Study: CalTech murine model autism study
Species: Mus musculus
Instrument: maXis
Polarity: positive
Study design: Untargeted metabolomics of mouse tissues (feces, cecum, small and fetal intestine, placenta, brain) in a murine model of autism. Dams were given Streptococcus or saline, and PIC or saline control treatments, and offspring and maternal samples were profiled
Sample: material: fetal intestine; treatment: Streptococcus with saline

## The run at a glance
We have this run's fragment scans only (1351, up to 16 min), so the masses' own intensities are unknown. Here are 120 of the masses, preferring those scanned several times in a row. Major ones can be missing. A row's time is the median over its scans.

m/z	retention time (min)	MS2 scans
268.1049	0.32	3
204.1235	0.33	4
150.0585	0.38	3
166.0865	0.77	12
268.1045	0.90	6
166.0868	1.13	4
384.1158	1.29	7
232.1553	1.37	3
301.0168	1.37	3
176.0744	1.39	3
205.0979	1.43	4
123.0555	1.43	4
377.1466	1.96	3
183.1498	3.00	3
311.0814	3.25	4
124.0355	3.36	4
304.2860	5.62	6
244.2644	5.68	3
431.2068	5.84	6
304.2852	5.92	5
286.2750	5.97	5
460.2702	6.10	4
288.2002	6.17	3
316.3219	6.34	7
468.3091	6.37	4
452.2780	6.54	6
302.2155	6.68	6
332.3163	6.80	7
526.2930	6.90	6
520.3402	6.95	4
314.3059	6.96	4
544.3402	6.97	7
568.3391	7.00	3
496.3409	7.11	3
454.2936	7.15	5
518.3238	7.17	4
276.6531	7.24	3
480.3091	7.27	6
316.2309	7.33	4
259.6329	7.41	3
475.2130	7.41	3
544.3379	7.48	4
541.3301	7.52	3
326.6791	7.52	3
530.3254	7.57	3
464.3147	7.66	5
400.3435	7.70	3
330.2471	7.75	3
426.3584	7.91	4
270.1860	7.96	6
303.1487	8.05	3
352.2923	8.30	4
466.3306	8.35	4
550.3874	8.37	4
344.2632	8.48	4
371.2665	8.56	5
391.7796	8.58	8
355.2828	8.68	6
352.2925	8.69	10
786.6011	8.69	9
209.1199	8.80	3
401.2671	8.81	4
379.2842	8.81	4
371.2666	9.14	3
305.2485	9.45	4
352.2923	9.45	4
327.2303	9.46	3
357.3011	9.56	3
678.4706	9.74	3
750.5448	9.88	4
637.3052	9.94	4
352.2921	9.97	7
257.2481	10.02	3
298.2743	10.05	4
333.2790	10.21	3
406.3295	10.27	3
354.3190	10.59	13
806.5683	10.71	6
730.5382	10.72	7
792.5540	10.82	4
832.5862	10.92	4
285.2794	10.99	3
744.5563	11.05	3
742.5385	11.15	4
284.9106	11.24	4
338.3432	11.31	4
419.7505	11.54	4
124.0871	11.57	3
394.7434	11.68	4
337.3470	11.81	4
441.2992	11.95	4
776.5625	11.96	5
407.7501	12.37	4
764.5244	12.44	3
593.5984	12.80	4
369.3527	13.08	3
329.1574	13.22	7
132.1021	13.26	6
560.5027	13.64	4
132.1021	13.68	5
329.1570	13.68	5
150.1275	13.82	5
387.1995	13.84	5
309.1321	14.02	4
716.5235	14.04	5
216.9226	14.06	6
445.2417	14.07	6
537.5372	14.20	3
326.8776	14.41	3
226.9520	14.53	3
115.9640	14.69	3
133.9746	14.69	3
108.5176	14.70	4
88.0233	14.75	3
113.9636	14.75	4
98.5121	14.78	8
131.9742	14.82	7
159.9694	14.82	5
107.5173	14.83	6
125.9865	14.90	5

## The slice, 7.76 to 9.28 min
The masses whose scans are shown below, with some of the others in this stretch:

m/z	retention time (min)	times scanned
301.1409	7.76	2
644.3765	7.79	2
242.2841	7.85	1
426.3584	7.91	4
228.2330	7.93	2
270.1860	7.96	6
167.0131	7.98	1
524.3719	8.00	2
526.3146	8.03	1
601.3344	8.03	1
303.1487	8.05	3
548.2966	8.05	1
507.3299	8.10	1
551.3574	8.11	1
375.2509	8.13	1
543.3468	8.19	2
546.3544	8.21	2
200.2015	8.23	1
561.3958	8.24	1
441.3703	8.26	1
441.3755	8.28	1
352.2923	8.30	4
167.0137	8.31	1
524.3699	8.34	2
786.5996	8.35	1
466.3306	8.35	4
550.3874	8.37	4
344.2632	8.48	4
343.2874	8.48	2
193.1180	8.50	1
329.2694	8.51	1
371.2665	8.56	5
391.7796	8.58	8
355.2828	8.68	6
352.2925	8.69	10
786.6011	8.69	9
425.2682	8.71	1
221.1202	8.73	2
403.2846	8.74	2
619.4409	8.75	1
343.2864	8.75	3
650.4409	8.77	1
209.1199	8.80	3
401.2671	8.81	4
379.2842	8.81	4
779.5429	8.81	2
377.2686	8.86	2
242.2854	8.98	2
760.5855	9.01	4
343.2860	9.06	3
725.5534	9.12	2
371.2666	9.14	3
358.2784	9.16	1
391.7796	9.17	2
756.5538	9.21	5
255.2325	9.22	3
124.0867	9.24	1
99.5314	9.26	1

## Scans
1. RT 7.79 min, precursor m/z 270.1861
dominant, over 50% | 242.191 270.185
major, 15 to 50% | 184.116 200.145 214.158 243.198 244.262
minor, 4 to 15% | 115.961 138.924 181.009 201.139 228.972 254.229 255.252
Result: Ion formula probably C18H24NO+. A better scan would help confirm this.

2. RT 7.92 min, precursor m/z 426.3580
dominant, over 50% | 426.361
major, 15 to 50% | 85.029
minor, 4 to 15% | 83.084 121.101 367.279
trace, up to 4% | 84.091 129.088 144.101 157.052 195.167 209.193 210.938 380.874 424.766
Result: Low-mass fragments fit 121.101 C9H13+, 85.029 C4H5O2+. Tentative formulas, best first: C25H48NO4+, score 0.18. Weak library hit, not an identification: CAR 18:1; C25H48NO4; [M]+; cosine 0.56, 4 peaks.

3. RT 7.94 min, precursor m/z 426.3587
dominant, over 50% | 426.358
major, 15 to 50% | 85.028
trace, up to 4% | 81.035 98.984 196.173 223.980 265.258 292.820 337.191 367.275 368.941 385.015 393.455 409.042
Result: Ion formula probably C25H48NO4+.
Annotated peaks: 85.028: C4H5O2+; 426.358: C25H48NO4+ precursor

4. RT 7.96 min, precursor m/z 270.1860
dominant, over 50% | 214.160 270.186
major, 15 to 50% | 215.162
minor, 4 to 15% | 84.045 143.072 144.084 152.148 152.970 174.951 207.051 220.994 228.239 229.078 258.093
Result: Ion formula C18H24NO+; adduct and structure open. A better scan would help confirm this.

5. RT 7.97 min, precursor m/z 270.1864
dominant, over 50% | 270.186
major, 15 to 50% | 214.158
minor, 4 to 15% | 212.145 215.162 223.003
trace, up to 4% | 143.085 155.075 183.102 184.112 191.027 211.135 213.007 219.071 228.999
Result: Low-mass fragments fit 143.085 C11H11+. Tentative formulas, best first: C18H24NO+, score 0.23.

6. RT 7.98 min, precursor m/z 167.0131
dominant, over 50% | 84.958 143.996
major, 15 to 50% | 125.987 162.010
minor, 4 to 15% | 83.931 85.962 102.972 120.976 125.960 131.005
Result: Likely inorganic or metal-containing ion.

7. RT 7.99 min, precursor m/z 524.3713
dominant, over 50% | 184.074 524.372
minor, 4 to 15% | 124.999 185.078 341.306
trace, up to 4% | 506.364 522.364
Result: Ion formula C26H55NO7P+; adduct and structure open. Likely class: Glycerophospholipids.
Annotated peaks: 124.999: C2H6O4P+; 184.074: C5H15NO4P+; 524.372: C26H55NO7P+ precursor

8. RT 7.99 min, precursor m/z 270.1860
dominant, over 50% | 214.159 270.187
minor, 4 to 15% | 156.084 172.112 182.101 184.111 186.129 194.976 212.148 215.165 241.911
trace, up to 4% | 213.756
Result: Tentative formulas, best first: C18H24NO+, score 0.76. The first would be C18H23NO as [M+H]+. Under C18H24NO+: fragment formulas: 214.159 C15H20N+, 184.111 C13H14N+, 172.112 C12H14N+.

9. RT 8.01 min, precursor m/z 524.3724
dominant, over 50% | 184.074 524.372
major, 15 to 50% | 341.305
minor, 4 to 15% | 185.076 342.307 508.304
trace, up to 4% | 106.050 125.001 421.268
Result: Ion formula C26H55NO7P+; adduct and structure open.
Annotated peaks: 184.074: C5H15NO4P+; 341.305: C21H41O3+; 524.372: C26H55NO7P+ precursor

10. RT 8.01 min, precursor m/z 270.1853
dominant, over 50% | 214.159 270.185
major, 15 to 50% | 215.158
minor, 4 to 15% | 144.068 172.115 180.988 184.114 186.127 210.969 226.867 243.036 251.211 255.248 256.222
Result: C18H24NO+; most likely C18H23NO as [M+H]+. No structure assigned. A better scan would help confirm this.
Annotated peaks: 186.127: C13H16N+ (loss of C5H8O); 214.159: C15H20N+ (loss of C3H4O); 270.185: C18H24NO+ precursor

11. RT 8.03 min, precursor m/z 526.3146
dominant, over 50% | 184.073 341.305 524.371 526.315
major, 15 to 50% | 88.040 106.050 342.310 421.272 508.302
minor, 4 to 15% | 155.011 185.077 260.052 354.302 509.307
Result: Lipid LPS 18:0 (C24H48NO9P, [M+H]+); chains and positions are not fixed.
Annotated peaks: 88.040: C3H6NO2+; 106.050: C3H8NO3+; 155.011: C3H8O5P+; 184.073: C5H15NO4P+; 260.052: C6H15NO8P+; 341.305: C21H41O3+; 508.302: C24H47NO8P+ (loss of H2O); 526.315: C24H49NO9P+ precursor

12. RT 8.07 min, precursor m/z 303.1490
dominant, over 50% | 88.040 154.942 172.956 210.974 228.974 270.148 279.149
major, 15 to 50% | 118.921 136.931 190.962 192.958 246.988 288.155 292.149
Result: No confident match or formula.

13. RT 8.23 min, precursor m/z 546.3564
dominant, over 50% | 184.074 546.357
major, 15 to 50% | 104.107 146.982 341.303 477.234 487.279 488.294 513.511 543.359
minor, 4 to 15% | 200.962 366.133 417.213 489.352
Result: Ion formula probably C28H53NO7P+.

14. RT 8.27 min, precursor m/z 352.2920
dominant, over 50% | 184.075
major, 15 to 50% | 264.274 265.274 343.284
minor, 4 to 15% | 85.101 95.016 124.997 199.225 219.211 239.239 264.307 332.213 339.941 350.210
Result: Low-mass fragments fit 85.101 C6H13+.

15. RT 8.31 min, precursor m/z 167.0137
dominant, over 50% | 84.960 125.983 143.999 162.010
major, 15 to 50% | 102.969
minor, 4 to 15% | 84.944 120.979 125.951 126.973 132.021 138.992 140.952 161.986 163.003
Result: Likely inorganic or metal-containing ion.

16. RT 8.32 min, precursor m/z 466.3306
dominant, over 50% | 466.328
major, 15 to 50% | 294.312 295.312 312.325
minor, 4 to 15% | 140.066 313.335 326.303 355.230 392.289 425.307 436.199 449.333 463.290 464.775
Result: Ion formula C23H49NO6P+; adduct and structure open. A better scan would help confirm this.

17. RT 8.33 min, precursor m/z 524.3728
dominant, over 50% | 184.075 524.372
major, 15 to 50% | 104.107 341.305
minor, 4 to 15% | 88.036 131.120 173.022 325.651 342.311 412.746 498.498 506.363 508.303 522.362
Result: Ion formula probably C26H55NO7P+.
Annotated peaks: 104.107: C5H14NO+; 184.075: C12H10NO+; 341.305: C21H41O3+; 524.372: C26H55NO7P+ precursor

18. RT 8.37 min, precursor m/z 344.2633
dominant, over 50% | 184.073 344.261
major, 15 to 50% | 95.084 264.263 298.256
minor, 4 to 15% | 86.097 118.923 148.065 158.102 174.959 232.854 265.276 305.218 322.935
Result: Mass differences fit CH2O2 to 298.256.

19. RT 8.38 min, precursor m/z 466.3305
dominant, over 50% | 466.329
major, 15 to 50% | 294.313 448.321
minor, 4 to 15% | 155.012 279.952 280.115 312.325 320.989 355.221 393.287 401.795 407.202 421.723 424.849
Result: Ion formula C23H49NO6P+; adduct and structure open. A better scan would help confirm this.

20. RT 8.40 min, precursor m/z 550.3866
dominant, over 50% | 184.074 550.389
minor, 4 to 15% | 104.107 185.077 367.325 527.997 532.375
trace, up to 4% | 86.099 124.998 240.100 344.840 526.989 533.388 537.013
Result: LPC 20:1, C28H56NO7P, [M+H]+; lysophosphatidylcholine by its class-specific fragments.
Annotated peaks: 104.107: C5H14NO+; 184.074: C5H15NO4P+; 532.375: C28H55NO6P+ (loss of H2O); 550.389: C28H57NO7P+ precursor

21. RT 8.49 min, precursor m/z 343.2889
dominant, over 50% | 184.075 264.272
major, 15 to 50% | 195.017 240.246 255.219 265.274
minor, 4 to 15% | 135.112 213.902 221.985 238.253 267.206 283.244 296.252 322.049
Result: Low-mass fragments fit 135.112 C5H15N2O2+.

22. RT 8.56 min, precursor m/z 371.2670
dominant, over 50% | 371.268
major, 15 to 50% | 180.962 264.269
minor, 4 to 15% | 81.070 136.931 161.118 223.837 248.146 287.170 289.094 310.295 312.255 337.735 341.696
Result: Low-mass fragments fit 81.070 C6H9+.

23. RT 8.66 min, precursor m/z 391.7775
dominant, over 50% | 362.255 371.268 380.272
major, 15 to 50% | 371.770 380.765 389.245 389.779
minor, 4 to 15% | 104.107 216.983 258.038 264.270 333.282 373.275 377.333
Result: Mass differences fit HF to 371.770. Low-mass fragments fit 104.107 C5H14NO+.

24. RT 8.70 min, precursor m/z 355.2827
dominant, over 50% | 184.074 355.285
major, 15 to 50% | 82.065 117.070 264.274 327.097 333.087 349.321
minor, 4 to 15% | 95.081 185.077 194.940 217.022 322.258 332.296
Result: Low-mass fragments fit 117.070 C9H9+, 82.065 C5H8N+.

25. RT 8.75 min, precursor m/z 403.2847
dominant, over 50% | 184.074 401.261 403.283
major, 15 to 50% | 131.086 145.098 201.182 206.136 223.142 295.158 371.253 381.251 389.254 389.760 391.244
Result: Low-mass fragments fit 131.086 C10H11+.

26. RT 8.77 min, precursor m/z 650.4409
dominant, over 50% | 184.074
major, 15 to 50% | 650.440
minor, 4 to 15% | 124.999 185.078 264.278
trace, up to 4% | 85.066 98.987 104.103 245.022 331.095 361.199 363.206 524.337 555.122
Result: C33H65NO9P+; most likely C33H64NO9P as [M+H]+. No structure assigned.
Annotated peaks: 124.999: C2H6O4P+; 184.074: C5H15NO4P+; 650.440: C33H65NO9P+ precursor

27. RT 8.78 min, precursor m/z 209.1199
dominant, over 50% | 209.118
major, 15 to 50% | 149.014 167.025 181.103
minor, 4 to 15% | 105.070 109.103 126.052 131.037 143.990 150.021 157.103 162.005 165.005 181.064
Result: Unassigned.

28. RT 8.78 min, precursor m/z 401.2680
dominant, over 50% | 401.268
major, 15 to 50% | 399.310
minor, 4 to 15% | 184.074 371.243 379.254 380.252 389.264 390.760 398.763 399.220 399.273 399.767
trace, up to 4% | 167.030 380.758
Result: Unknown.

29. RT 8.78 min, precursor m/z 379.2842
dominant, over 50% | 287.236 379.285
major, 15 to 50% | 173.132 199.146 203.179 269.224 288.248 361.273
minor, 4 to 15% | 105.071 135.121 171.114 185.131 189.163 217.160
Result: C23H39O4+; most likely C23H38O4 as [M+H]+. No structure assigned.

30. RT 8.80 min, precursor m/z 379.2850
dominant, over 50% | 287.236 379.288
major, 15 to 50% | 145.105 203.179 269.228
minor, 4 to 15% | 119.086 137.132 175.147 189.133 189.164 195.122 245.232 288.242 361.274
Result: Mass differences fit H2O to 361.274. Low-mass fragments fit 137.132 C10H17+.

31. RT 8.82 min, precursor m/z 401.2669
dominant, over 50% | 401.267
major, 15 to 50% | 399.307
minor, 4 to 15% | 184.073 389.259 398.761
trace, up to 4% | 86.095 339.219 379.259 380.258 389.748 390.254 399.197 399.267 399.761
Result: Appears at about the same time as scan 29, and together they fit one molecule, C23H38O4, as [M+H]+ there and [M+Na]+ here. So this ion is probably C23H38NaO4+.

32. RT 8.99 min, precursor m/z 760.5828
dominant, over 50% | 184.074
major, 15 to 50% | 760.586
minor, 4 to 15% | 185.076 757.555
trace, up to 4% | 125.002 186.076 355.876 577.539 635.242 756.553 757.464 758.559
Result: Lipid PC 34:1 (C42H82NO8P, [M+H]+); chains and positions are not fixed. A better scan would help confirm this.

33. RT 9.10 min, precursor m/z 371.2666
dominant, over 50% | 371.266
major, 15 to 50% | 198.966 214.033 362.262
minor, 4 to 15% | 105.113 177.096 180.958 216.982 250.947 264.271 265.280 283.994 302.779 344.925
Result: Low-mass fragments fit 105.113 C3H13N4+.

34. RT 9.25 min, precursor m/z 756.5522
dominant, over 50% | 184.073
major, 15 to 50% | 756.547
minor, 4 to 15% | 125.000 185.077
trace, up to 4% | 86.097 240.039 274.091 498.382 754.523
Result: Fragments are those of a phosphatidylcholine. Mass fits PC 34:3, C42H78NO8P, as [M+H]+. Only the total of carbons and double bonds is known.
Annotated peaks: 125.000: C2H6O4P+; 184.073: C5H15NO4P+; 756.547: C42H79NO8P+ precursor

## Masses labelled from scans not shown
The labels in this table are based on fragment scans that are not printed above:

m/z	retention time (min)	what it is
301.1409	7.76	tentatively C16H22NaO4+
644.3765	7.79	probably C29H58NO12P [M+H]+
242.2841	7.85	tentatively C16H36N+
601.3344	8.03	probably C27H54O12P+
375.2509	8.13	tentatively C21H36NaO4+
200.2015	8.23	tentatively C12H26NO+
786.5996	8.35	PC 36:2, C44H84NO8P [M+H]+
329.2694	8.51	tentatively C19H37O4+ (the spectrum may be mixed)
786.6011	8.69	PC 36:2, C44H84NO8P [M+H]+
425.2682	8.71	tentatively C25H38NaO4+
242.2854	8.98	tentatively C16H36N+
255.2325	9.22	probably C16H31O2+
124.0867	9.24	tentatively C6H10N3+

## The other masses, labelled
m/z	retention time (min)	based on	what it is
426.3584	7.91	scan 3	tentatively C25H48NO4+
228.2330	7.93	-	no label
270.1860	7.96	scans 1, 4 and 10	probably C18H23NO [M+H]+
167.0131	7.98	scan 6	probably an inorganic or metal-containing ion
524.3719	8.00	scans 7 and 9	C26H55NO7P+
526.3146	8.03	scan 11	LPS 18:0, C24H48NO9P [M+H]+
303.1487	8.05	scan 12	no label
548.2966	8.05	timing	probably [M+Na]+ of the molecule that gives 526.3146 (LPS 18:0)
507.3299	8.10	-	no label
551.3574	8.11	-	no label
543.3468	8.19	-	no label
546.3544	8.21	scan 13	tentatively C28H53NO7P+
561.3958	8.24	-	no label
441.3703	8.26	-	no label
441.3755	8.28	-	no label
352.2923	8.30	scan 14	no label
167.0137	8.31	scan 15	probably an inorganic or metal-containing ion
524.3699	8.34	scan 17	tentatively C26H55NO7P+
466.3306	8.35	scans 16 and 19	probably C23H49NO6P+
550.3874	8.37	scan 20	LPC 20:1, C28H56NO7P [M+H]+
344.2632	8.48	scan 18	no label
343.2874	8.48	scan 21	no label
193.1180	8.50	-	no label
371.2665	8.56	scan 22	no label
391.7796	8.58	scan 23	no label
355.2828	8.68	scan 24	no label
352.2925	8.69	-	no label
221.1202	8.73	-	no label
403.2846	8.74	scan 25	no label
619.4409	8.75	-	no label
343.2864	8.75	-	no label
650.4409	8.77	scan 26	probably C33H64NO9P [M+H]+
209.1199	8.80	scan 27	no label
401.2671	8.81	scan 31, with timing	probably [M+Na]+ of the molecule that gives 379.2842 (C23H38O4)
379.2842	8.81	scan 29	probably C23H38O4 [M+H]+
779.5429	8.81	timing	probably [2M+Na]+ of the molecule that gives 379.2842 (C23H38O4)
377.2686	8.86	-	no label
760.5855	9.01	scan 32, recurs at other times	likely PC 34:1, C42H82NO8P [M+H]+ (perhaps background, or a peak's tail)
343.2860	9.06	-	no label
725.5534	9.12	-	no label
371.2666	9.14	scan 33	no label
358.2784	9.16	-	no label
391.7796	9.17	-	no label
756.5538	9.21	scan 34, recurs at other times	PC 34:3, C42H78NO8P [M+H]+ (perhaps background, or a peak's tail)
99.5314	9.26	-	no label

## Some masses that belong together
- At 8.03 min, 2 masses probably come from one molecule, LPS 18:0 (C24H48NO9P): 526.3146 [M+H]+ and 548.2966 [M+Na]+.
- At 8.81 min, 3 masses probably come from one molecule, C23H38O4: 379.2842 [M+H]+, 401.2671 [M+Na]+ and 779.5429 [2M+Na]+.